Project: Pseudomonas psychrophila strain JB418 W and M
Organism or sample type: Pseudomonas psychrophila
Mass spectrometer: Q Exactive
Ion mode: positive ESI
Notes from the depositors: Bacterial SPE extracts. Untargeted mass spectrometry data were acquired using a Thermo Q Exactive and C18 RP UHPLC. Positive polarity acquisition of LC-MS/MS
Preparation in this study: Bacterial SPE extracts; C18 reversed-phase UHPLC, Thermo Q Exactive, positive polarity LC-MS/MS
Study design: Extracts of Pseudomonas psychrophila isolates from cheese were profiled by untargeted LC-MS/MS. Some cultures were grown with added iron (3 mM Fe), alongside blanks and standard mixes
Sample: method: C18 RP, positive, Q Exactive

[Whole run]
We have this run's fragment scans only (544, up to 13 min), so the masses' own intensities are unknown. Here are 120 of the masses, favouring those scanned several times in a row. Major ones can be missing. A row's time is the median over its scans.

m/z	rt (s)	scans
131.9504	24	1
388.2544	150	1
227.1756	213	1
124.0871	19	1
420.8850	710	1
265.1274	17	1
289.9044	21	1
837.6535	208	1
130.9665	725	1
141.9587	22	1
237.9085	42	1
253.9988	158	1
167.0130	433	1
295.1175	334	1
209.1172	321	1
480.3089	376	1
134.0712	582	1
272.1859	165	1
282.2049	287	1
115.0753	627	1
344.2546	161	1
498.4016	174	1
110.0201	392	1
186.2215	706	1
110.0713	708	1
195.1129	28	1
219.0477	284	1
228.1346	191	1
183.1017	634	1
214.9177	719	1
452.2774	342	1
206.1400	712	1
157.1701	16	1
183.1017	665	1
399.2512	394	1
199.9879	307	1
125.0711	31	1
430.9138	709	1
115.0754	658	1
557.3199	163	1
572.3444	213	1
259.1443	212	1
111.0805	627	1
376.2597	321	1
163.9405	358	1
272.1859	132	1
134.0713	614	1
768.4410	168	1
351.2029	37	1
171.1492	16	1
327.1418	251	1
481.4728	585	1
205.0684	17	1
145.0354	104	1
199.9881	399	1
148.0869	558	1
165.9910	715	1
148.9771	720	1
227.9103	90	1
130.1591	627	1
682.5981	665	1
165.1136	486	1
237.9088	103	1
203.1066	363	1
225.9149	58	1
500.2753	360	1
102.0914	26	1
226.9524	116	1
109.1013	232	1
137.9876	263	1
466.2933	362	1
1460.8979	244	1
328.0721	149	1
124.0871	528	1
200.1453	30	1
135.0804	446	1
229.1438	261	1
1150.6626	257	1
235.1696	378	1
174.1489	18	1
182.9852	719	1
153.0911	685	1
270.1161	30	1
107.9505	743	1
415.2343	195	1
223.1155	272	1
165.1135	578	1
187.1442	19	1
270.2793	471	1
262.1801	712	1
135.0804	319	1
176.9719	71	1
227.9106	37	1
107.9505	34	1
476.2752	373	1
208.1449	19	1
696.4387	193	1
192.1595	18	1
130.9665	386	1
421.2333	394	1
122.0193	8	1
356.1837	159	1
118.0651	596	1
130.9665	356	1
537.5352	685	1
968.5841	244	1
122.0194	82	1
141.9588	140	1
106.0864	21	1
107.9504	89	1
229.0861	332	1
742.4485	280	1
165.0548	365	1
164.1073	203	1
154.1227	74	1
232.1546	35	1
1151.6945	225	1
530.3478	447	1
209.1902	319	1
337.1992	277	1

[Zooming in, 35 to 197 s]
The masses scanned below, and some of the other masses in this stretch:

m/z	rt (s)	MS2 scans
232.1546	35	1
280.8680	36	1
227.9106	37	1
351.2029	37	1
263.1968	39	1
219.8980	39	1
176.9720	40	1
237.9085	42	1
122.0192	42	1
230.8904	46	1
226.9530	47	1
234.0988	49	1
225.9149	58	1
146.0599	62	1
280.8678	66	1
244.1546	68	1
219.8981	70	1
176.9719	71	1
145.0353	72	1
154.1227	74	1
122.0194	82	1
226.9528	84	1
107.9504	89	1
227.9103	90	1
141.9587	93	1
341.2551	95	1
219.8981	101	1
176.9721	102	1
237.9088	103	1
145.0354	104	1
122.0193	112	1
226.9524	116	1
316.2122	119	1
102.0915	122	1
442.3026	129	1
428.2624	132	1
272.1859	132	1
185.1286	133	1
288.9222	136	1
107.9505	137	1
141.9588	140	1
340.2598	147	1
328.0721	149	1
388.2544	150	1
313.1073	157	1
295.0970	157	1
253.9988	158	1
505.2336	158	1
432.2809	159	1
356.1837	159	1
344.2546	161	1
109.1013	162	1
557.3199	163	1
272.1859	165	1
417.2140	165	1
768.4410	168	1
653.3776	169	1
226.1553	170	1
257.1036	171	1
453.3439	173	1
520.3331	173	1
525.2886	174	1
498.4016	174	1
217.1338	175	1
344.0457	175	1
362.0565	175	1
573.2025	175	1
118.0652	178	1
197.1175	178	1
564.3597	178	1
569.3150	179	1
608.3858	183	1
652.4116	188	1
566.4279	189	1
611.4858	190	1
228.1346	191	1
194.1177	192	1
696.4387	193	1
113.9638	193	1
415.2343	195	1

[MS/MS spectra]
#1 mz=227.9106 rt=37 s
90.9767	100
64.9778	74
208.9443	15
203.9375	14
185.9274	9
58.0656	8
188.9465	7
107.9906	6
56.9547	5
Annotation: Likely inorganic or metal-containing ion. Confidence 0.80.

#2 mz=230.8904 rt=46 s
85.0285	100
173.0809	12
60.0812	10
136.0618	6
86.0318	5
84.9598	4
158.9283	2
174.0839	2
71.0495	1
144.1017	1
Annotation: No confident formula. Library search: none.

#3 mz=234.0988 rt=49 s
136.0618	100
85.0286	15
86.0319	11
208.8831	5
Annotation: Tentative composition C10H12N5O2+. Confidence 0.78.
Peak formulas, by exact mass: 136.0618 C5H6N5+ (loss of C5H6O2); 85.0286 C4H5O2+ (loss of C6H7N5)

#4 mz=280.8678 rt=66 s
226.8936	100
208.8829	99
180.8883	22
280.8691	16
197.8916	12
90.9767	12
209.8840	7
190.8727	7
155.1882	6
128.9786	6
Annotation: Likely inorganic or metal-containing ion. Confidence 0.80.

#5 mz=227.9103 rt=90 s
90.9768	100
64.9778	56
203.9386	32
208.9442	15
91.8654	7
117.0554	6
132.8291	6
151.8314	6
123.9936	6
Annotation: Likely inorganic or metal-containing ion. Confidence 0.80.

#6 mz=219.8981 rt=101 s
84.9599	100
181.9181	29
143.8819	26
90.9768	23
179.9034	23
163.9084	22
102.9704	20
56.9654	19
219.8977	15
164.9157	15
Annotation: Likely inorganic or metal-containing ion. Confidence 0.80.

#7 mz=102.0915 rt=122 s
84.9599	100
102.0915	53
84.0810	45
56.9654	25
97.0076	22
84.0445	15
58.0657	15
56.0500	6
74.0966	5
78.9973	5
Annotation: Ion formula C5H12NO+; adduct and structure open. Some main peaks are unassigned, so the spectrum may be mixed.

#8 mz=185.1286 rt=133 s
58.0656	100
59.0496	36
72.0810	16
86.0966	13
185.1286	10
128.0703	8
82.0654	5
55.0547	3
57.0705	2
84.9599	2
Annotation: Ion formula C9H17N2O2+; adduct and structure open. Confidence 0.99.
Peak formulas, by exact mass: 185.1286 C9H17N2O2+ precursor; 128.0703 C6H10NO2+ (loss of C3H7N); 86.0966 C5H12N+ (loss of C4H5NO2); 82.0654 C5H8N+ (loss of C4H9NO2); 72.0810 C4H10N+ (loss of C5H7NO2); 59.0496 C3H7O+ (loss of C6H10N2O); 58.0656 C3H8N+ (loss of C6H9NO2)

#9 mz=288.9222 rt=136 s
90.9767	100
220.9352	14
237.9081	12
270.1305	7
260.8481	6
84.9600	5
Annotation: Likely inorganic or metal-containing ion. Confidence 0.80.

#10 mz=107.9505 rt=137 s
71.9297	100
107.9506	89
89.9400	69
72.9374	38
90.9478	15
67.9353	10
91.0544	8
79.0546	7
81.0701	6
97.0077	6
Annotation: Likely inorganic or metal-containing ion. Confidence 0.80.

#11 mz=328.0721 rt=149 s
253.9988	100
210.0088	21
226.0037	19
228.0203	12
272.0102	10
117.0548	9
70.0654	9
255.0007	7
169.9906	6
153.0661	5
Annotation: Neutral losses: C4H8 to 272.0102. Low-mass fragments fit 153.0661 C7H9N2O2+, 117.0548 C5H9O3+, 70.0654 C4H8N+. No confident formula. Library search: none.

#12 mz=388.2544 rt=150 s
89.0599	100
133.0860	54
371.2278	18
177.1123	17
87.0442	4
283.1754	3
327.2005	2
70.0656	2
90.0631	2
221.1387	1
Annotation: Best structure, with high confidence: Octaethylene glycol, OCCOCCOCCOCCOCCOCCOCCOCCO (C16H34O9, [M+NH4]+). Confidence 0.90. Likely class: Organooxygen compounds.
Ranked candidates for C16H34O9 [M+NH4]+: 0.90 Octaethylene glycol, OCCOCCOCCOCCOCCOCCOCCOCCO; 0.10 none of these
Peak formulas, by exact mass: 371.2278 C16H35O9+ (loss of NH3); 177.1123 C8H17O4+ from *CCOCCOCCOCCO; 133.0860 C6H13O3+ from *CCOCCOCCO; 89.0599 C4H9O2+ from *CCOCCO; 87.0442 C4H7O2+

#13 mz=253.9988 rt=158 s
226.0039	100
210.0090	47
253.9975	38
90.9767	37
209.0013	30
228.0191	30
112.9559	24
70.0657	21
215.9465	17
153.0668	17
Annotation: Neutral losses: CO to 226.0039, CO2 to 210.0090. Low-mass fragments fit 70.0657 C4H8N+. Often a marker: 70.0657 (proline immonium); isomers are possible. No confident formula. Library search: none.

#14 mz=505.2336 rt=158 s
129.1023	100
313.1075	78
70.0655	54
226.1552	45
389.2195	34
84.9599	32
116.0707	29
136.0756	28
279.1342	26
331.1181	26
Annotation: Low-mass fragments fit 136.0756 C8H10NO+, 129.1023 C6H13N2O+, 116.0707 C5H10NO2+, 70.0655 C4H8N+. Often a marker: 136.0756 (tyrosine immonium), 70.0655 (proline immonium); isomers are possible. No confident formula. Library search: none.

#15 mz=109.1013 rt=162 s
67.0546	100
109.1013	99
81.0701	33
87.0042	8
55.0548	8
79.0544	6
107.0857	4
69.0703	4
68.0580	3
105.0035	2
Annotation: Ion formula C8H13+; adduct and structure open. Confidence 1.00.
Peak formulas, by exact mass: 109.1013 C8H13+ precursor; 81.0701 C6H9+ (loss of C2H4); 79.0544 C6H7+ (loss of C2H6); 69.0703 C5H9+ (loss of C3H4); 67.0546 C5H7+ (loss of C3H6); 55.0548 C4H7+ (loss of C4H6)

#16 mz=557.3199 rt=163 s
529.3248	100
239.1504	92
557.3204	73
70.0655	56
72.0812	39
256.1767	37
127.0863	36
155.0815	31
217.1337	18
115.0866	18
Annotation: Ion C27H41N8O5+, likely [M+H]+ of C27H40N8O5; structure open. Confidence 0.98. Likely class: Carboxylic acids and derivatives.
Peak formulas, by exact mass: 557.3204 C27H41N8O5+ precursor; 529.3248 C26H41N8O4+ (loss of CO); 256.1767 C11H22N5O2+; 239.1504 C11H19N4O2+; 217.1337 C13H17N2O+; 155.0815 C7H11N2O2+; 127.0863 C6H11N2O+; 115.0866 C5H11N2O+; 72.0812 C4H10N+; 70.0655 C4H8N+

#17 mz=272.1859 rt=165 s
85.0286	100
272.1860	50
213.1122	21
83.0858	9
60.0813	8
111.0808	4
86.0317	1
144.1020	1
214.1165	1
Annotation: Level 3: CAR 7:1 | C14H25NO4 | [M+H]+. Double-bond position and branching are not determined.
Peak formulas, by exact mass: 272.1860 C14H26NO4+ precursor; 213.1122 C11H17O4+ (loss of C3H9N); 111.0808 C7H11O+ (loss of C7H15NO3); 85.0286 C4H5O2+ (loss of C10H21NO2); 83.0858 C6H11+ (loss of C8H15NO4); 60.0813 C3H10N+

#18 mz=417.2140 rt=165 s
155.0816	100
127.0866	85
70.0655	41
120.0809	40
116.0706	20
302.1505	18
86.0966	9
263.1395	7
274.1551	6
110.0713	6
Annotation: Ion C21H29N4O5+, likely [M+H]+ of C21H28N4O5; structure open. Confidence 1.00. Likely class: Polypeptides.
Ranked candidates for C21H28N4O5 [M+H]+: 0.21 NCC(=O)N1CCCC1C(=O)NC(Cc1ccccc1)C(=O)N1CCCC1C(=O)O (in silico); 0.79 none of these
Peak formulas, by exact mass: 302.1505 C16H20N3O3+ (loss of C5H9NO2); 274.1551 C15H20N3O2+ (loss of C6H9NO3); 263.1395 C14H19N2O3+ (loss of C7H10N2O2); 155.0816 C7H11N2O2+; 127.0866 C6H11N2O+; 120.0809 C8H10N+; 116.0706 C5H10NO2+; 110.0713 C5H8N3+; 86.0966 C5H12N+; 70.0655 C4H8N+

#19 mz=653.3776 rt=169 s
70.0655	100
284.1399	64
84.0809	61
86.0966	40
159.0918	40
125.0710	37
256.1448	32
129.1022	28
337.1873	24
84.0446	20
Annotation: Ion C33H49N8O6+, likely [M+H]+ of C33H48N8O6; structure open. Confidence 0.94. Likely class: Carboxylic acids and derivatives.
Peak formulas, by exact mass: 337.1873 C16H25N4O4+; 284.1399 C16H18N3O2+; 256.1448 C15H18N3O+; 159.0918 C10H11N2+; 129.1022 C6H13N2O+; 125.0710 C6H9N2O+; 86.0966 C5H12N+; 84.0809 C5H10N+; 84.0446 C4H6NO+; 70.0655 C4H8N+

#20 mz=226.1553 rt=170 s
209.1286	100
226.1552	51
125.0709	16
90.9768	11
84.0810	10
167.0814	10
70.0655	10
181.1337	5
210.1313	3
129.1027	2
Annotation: Ion formula C11H20N3O2+; adduct and structure open. Confidence 0.97.
Peak formulas, by exact mass: 226.1552 C11H20N3O2+ precursor; 209.1286 C11H17N2O2+ (loss of NH3); 181.1337 C10H17N2O+ (loss of CH3NO); 167.0814 C8H11N2O2+ (loss of C3H9N); 125.0709 C6H9N2O+ (loss of C5H11NO); 84.0810 C5H10N+ (loss of C6H10N2O2); 70.0655 C4H8N+ (loss of C7H12N2O2)

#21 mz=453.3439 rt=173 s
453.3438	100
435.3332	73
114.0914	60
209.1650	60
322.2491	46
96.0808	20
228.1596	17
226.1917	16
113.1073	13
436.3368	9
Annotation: Ion formula C24H45N4O4+; adduct and structure open. Confidence 0.99. Likely class: Lactams.
Peak formulas, by exact mass: 453.3438 C24H45N4O4+ precursor; 435.3332 C24H43N4O3+ (loss of H2O); 322.2491 C18H32N3O2+ (loss of C6H13NO2); 228.1596 C12H22NO3+; 226.1917 C12H24N3O+; 209.1650 C12H21N2O+; 114.0914 C6H12NO+; 113.1073 C6H13N2+; 96.0808 C6H10N+

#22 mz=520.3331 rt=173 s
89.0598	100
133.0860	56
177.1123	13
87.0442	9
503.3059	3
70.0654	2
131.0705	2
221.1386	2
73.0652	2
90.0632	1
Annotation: [M+NH4]+ of undecaethylene glycol (C22H46O12); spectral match. O(CCOCCOCCOCCOCCO)CCOCCOCCOCCOCCOCCO No standard was run, so an isomer is possible. Belongs to Organic oxygen compounds > Organooxygen compounds.
Peak formulas, by exact mass: 503.3059 C22H47O12+ (loss of NH3); 221.1386 C10H21O5+ from *CCOCCOCCOCCOCCO; 177.1123 C8H17O4+ from *CCOCCOCCOCCO; 133.0860 C6H13O3+ from *CCOCCOCCO; 131.0705 C6H11O3+; 89.0598 C4H9O2+ from *CCOCCO; 87.0442 C4H7O2+; 73.0652 C4H9O+

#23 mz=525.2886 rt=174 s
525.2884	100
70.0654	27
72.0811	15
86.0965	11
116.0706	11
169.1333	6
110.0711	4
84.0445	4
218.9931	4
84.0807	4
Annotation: Elutes with scan 22, and together they fit one molecule, C22H46O12, as [M+NH4]+ there and [M+Na]+ here. Without that clue: Low-mass fragments fit 169.1333 C9H17N2O+, 116.0706 C5H10NO2+, 110.0711 C5H8N3+, 86.0965 C5H12N+, 84.0807 C5H10N+, 84.0445 C4H6NO+, 72.0811 C4H10N+, 70.0654 C4H8N+. Often a marker: 86.0965 (leucine or isoleucine immonium), 70.0654 (proline immonium); isomers are possible. No confident formula. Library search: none.

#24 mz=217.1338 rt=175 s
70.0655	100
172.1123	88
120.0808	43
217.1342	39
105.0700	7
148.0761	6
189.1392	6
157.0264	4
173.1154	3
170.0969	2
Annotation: Ion C13H17N2O+, likely [M+H]+ of C13H16N2O; structure open. Confidence 0.75.
Peak formulas, by exact mass: 217.1342 C13H17N2O+ precursor; 189.1392 C12H17N2+ (loss of CO); 172.1123 C12H14N+ (loss of CH3NO); 148.0761 C9H10NO+ (loss of C4H7N); 120.0808 C8H10N+ (loss of C5H7NO); 105.0700 C8H9+ (loss of C5H8N2O); 70.0655 C4H8N+ (loss of C9H9NO)

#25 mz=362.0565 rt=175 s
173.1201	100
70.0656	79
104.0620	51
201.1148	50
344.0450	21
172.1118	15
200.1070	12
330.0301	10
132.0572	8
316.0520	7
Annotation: Neutral losses: H2O to 344.0450. Low-mass fragments fit 70.0656 C4H8N+. Often a marker: 70.0656 (proline immonium); isomers are possible. Formula candidates: C15H18Cl2NO5+ 0.18. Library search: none.

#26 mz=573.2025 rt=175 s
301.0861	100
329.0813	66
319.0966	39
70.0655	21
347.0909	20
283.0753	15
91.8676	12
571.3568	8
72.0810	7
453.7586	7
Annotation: Low-mass fragments fit 72.0810 C4H10N+, 70.0655 C4H8N+. Often a marker: 70.0655 (proline immonium); isomers are possible. Formula candidates: C35H29N2O6+ 0.35. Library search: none.

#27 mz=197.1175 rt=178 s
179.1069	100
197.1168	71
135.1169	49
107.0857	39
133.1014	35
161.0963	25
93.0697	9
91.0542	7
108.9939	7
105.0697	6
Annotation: Loliolide, C11H16O3, [M+H]+, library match (level 2). SMILES C1(=O)C=C2C(C)(C)CC(O)CC2(C)O1 Isomers are not excluded. Belongs to Benzofurans.
Peak formulas, by exact mass: 197.1168 C11H17O3+ precursor; 179.1069 C11H15O2+ (loss of H2O); 161.0963 C11H13O+ (loss of 2 H2O); 135.1169 C10H15+ (loss of CH2O3); 133.1014 C10H13+ (loss of CH2O2 + H2O); 107.0857 C8H11+ (loss of C3H6O3); 105.0697 C8H9+ (loss of C3H8O3); 93.0697 C7H9+ (loss of C4H8O3); 91.0542 C7H7+ (loss of C4H10O3)

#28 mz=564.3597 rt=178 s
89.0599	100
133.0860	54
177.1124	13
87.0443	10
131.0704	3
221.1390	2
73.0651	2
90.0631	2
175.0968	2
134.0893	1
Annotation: C24H50O13, seen as [M+NH4]+. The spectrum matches dodecaethylene glycol, C(COCCOCCOCCOCCOCCOCCOCCOCCOCCOCCO)OCCO (MSI level 2). Class: Organic oxygen compounds / Organooxygen compounds.
Peak formulas, by exact mass: 221.1390 C10H21O5+ from *CCOCCOCCOCCOCCO; 177.1124 C8H17O4+ from *CCOCCOCCOCCO; 175.0968 C8H15O4+; 133.0860 C6H13O3+ from *CCOCCOCCO; 131.0704 C6H11O3+; 89.0599 C4H9O2+ from *CCOCCO; 87.0443 C4H7O2+; 73.0651 C4H9O+

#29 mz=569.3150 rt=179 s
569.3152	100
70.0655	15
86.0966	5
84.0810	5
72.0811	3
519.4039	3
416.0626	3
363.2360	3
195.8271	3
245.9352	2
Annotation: Comes out with scan 28, and the two masses fit one molecule, C24H50O13, as [M+NH4]+ there and [M+Na]+ here. Without that clue: Low-mass fragments fit 86.0966 C5H12N+, 84.0810 C5H10N+, 72.0811 C4H10N+, 70.0655 C4H8N+. Often a marker: 86.0966 (leucine or isoleucine immonium), 84.0810 (lysine or pipecolate immonium), 70.0655 (proline immonium); isomers are possible. No confident formula. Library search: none.

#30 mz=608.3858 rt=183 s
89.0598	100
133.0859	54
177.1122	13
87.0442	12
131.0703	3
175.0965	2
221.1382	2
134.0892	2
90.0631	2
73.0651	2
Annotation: Level 3: C26H54O14 | [M+NH4]+ | HO-PEG13-OH or isomer | OCCOCCOCCOCCOCCOCCOCCOCCOCCOCCOCCOCCOCCO.
Peak formulas, by exact mass: 221.1382 C10H21O5+; 177.1122 C8H17O4+; 133.0859 C6H13O3+; 89.0598 C4H9O2+; 87.0442 C4H7O2+; 73.0651 C4H9O+

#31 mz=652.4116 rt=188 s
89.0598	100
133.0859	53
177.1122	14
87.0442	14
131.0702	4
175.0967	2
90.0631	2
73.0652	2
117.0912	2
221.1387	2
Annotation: Level 3: C28H58O15 | [M+NH4]+ | HO-PEG14-OH or isomer | OCCOCCOCCOCCOCCOCCOCCOCCOCCOCCOCCOCCOCCOCCO.
Peak formulas, by exact mass: 221.1387 C10H21O5+; 177.1122 C8H17O4+; 175.0967 C8H15O4+; 133.0859 C6H13O3+; 131.0702 C6H11O3+; 117.0912 C6H13O2+; 89.0598 C4H9O2+; 87.0442 C4H7O2+; 73.0652 C4H9O+

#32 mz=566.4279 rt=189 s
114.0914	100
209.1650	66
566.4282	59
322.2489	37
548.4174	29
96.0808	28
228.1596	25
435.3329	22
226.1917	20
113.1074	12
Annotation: [M+H]+ of C30H55N5O5; best candidate, uncertain: O=C1CCCCCNC(=O)CCCCCNC(=O)CCCCCNC(=O)CCCCCNC(=O)CCCCCN1. Confidence 0.58.
Ranked candidates for C30H55N5O5 [M+H]+: 0.58 O=C1CCCCCNC(=O)CCCCCNC(=O)CCCCCNC(=O)CCCCCNC(=O)CCCCCN1; 0.42 none of these
Peak formulas, by exact mass: 566.4282 C30H56N5O5+ precursor; 548.4174 C30H54N5O4+ (loss of H2O); 435.3329 C24H43N4O3+ (loss of C6H13NO2); 322.2489 C18H32N3O2+; 228.1596 C12H22NO3+; 226.1917 C12H24N3O+; 209.1650 C12H21N2O+; 114.0914 C6H12NO+; 113.1074 C6H13N2+; 96.0808 C6H10N+

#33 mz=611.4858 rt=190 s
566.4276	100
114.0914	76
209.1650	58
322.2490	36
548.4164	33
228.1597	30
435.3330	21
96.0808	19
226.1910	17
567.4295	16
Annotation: Neutral losses: C2H7N to 566.4276. Low-mass fragments fit 114.0914 C6H12NO+, 96.0808 C6H10N+. No confident formula. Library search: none.

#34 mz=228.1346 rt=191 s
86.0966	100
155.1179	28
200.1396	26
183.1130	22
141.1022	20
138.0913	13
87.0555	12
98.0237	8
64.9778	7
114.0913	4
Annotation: Tentative composition C10H18N3O3+. This spectrum alone may not be enough to confirm it. Confidence 0.83.
Peak formulas, by exact mass: 200.1396 C9H18N3O2+ (loss of CO); 183.1130 C9H15N2O2+ (loss of CH3NO); 155.1179 C8H15N2O+ (loss of C2H3NO2); 141.1022 C7H13N2O+ (loss of C3H5NO2); 138.0913 C8H12NO+ (loss of C2H6N2O2); 114.0913 C6H12NO+ (loss of C4H6N2O2); 98.0237 C4H4NO2+ (loss of C6H14N2O); 87.0555 C3H7N2O+ (loss of C7H11NO2); 86.0966 C5H12N+ (loss of C5H6N2O3)

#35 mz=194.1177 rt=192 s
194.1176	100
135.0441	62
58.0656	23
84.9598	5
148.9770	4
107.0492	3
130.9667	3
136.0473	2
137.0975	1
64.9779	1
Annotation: [M]+ of C11H16NO2; best candidate, uncertain: (4-carboxyphenyl)methyl-trimethylazanium, C[N+](C)(C)Cc1ccc(C(=O)O)cc1. Confidence 0.57.
Ranked candidates for C11H16NO2 [M]+: 0.57 (4-carboxyphenyl)methyl-trimethylazanium, C[N+](C)(C)Cc1ccc(C(=O)O)cc1; 0.06 (3-carboxyphenyl)methyl-trimethylazanium, C[N+](C)(C)Cc1cccc(C(=O)O)c1; 0.37 none of these
Peak formulas, by exact mass: 194.1176 C11H16NO2+ precursor; 135.0441 C8H7O2+ (loss of C3H9N); 107.0492 C7H7O+ (loss of C4H9NO); 58.0656 C3H8N+ (loss of C8H8O2)

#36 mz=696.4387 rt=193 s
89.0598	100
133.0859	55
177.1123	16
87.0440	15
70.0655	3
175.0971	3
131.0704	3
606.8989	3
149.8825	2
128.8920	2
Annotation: [M+NH4]+ of C30H62O16, probably HO-PEG15-OH, OCCOCCOCCOCCOCCOCCOCCOCCOCCOCCOCCOCCOCCOCCOCCO. Confidence 0.89. Likely class: Organooxygen compounds.
Ranked candidates for C30H62O16 [M+NH4]+: 0.89 HO-PEG15-OH, OCCOCCOCCOCCOCCOCCOCCOCCOCCOCCOCCOCCOCCOCCOCCO; 0.11 none of these
Peak formulas, by exact mass: 177.1123 C8H17O4+ from *CCOCCOCCOCCO; 133.0859 C6H13O3+ from *CCOCCOCCO; 89.0598 C4H9O2+ from *CCOCCO; 87.0440 C4H7O2+

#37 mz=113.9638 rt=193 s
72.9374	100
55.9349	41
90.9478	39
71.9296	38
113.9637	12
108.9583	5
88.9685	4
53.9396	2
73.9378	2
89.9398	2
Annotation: Likely inorganic or metal-containing ion. Confidence 0.80.

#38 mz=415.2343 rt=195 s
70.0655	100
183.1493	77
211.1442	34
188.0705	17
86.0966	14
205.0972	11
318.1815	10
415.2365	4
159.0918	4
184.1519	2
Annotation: Ion C22H31N4O4+, likely [M+H]+ of C22H30N4O4; structure open. Confidence 1.00.
Ranked candidates for C22H30N4O4 [M+H]+: 0.23 CC(C)CC(NC(=O)C1CCCN1)C(=O)NC(Cc1c[nH]c2ccccc12)C(=O)O; 0.10 CCC(C)C(NC(=O)C1CCCN1)C(=O)NC(Cc1c[nH]c2ccccc12)C(=O)O; 0.67 none of these
Peak formulas, by exact mass: 415.2365 C22H31N4O4+ precursor; 318.1815 C17H24N3O3+ (loss of C5H7NO); 211.1442 C11H19N2O2+; 205.0972 C11H13N2O2+; 188.0705 C11H10NO2+; 183.1493 C10H19N2O+; 159.0918 C10H11N2+; 86.0966 C5H12N+; 70.0655 C4H8N+

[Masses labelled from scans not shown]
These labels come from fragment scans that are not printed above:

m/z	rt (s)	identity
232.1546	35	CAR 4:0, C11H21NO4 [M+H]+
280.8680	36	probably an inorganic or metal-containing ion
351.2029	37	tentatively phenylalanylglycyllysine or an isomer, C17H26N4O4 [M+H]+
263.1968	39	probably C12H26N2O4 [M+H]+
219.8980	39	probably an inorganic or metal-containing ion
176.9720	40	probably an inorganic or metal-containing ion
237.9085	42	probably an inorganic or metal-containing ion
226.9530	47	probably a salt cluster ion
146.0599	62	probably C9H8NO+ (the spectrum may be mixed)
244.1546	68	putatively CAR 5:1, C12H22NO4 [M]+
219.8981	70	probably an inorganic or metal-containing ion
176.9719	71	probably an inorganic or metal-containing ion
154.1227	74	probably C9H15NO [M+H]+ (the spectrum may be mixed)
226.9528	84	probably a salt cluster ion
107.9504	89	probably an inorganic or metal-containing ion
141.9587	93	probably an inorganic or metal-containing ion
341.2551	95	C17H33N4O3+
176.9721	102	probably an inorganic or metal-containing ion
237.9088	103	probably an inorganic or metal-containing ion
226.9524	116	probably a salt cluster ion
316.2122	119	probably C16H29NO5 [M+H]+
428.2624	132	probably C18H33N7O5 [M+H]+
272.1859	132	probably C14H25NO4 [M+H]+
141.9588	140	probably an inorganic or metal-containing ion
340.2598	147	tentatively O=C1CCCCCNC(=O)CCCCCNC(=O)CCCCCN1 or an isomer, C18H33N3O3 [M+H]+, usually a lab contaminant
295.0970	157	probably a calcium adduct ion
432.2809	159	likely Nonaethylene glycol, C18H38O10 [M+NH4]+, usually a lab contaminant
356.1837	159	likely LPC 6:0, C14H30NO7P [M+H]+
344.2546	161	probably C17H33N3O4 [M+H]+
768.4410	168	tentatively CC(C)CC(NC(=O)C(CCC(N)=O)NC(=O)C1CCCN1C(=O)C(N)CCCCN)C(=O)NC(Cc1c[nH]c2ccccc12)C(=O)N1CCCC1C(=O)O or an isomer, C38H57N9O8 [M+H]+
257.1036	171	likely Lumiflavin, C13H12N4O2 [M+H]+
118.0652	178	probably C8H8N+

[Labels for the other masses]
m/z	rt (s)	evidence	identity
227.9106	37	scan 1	probably an inorganic or metal-containing ion
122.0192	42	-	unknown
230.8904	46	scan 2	unknown
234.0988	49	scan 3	tentatively C10H12N5O2+
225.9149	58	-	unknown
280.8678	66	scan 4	probably an inorganic or metal-containing ion
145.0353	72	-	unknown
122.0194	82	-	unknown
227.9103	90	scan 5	probably an inorganic or metal-containing ion
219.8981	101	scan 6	probably an inorganic or metal-containing ion
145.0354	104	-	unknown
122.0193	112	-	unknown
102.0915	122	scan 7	probably C5H12NO+ (the spectrum may be mixed)
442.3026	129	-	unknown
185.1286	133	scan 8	C9H17N2O2+
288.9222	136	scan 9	probably an inorganic or metal-containing ion
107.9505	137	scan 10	probably an inorganic or metal-containing ion
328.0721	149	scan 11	unknown
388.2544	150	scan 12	Octaethylene glycol, C16H34O9 [M+NH4]+, usually a lab contaminant
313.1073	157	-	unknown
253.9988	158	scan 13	unknown
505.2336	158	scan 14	unknown
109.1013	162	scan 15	C8H13+
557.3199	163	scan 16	probably C27H40N8O5 [M+H]+
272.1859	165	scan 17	CAR 7:1, C14H25NO4 [M+H]+
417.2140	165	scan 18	probably C21H28N4O5 [M+H]+
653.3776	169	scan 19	probably C33H48N8O6 [M+H]+
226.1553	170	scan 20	C11H20N3O2+
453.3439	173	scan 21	C24H45N4O4+
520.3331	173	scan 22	putatively undecaethylene glycol, C22H46O12 [M+NH4]+, usually a lab contaminant
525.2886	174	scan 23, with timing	probably [M+Na]+ of the molecule that gives 520.3331 (putatively undecaethylene glycol), usually a lab contaminant
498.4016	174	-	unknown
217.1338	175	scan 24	probably C13H16N2O [M+H]+
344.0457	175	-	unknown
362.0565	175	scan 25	unknown
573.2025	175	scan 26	unknown
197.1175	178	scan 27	putatively Loliolide, C11H16O3 [M+H]+
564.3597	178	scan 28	putatively dodecaethylene glycol, C24H50O13 [M+NH4]+, usually a lab contaminant
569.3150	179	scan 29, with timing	probably [M+Na]+ of the molecule that gives 564.3597 (putatively dodecaethylene glycol), usually a lab contaminant
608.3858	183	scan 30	tentatively HO-PEG13-OH or an isomer, C26H54O14 [M+NH4]+, usually a lab contaminant
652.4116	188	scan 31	tentatively HO-PEG14-OH or an isomer, C28H58O15 [M+NH4]+, usually a lab contaminant
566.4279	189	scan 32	tentatively O=C1CCCCCNC(=O)CCCCCNC(=O)CCCCCNC(=O)CCCCCNC(=O)CCCCCN1, C30H55N5O5 [M+H]+, usually a lab contaminant
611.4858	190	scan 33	unknown
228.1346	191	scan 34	tentatively C10H18N3O3+
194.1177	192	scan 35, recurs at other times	tentatively (4-carboxyphenyl)methyl-trimethylazanium, C11H16NO2 [M]+, usually a lab contaminant (perhaps background, or a peak's tail)
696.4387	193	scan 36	likely HO-PEG15-OH, C30H62O16 [M+NH4]+, usually a lab contaminant
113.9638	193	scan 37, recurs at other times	probably an inorganic or metal-containing ion (perhaps background, or a peak's tail)
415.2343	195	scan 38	probably C22H30N4O4 [M+H]+

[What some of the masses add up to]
- At 173 s, 2 masses probably come from one molecule, putatively undecaethylene glycol (C22H46O12), usually a lab contaminant: 520.3331 [M+NH4]+ and 525.2886 [M+Na]+.
- At 178 s, 2 masses probably come from one molecule, putatively dodecaethylene glycol (C24H50O13), usually a lab contaminant: 564.3597 [M+NH4]+ and 569.3150 [M+Na]+.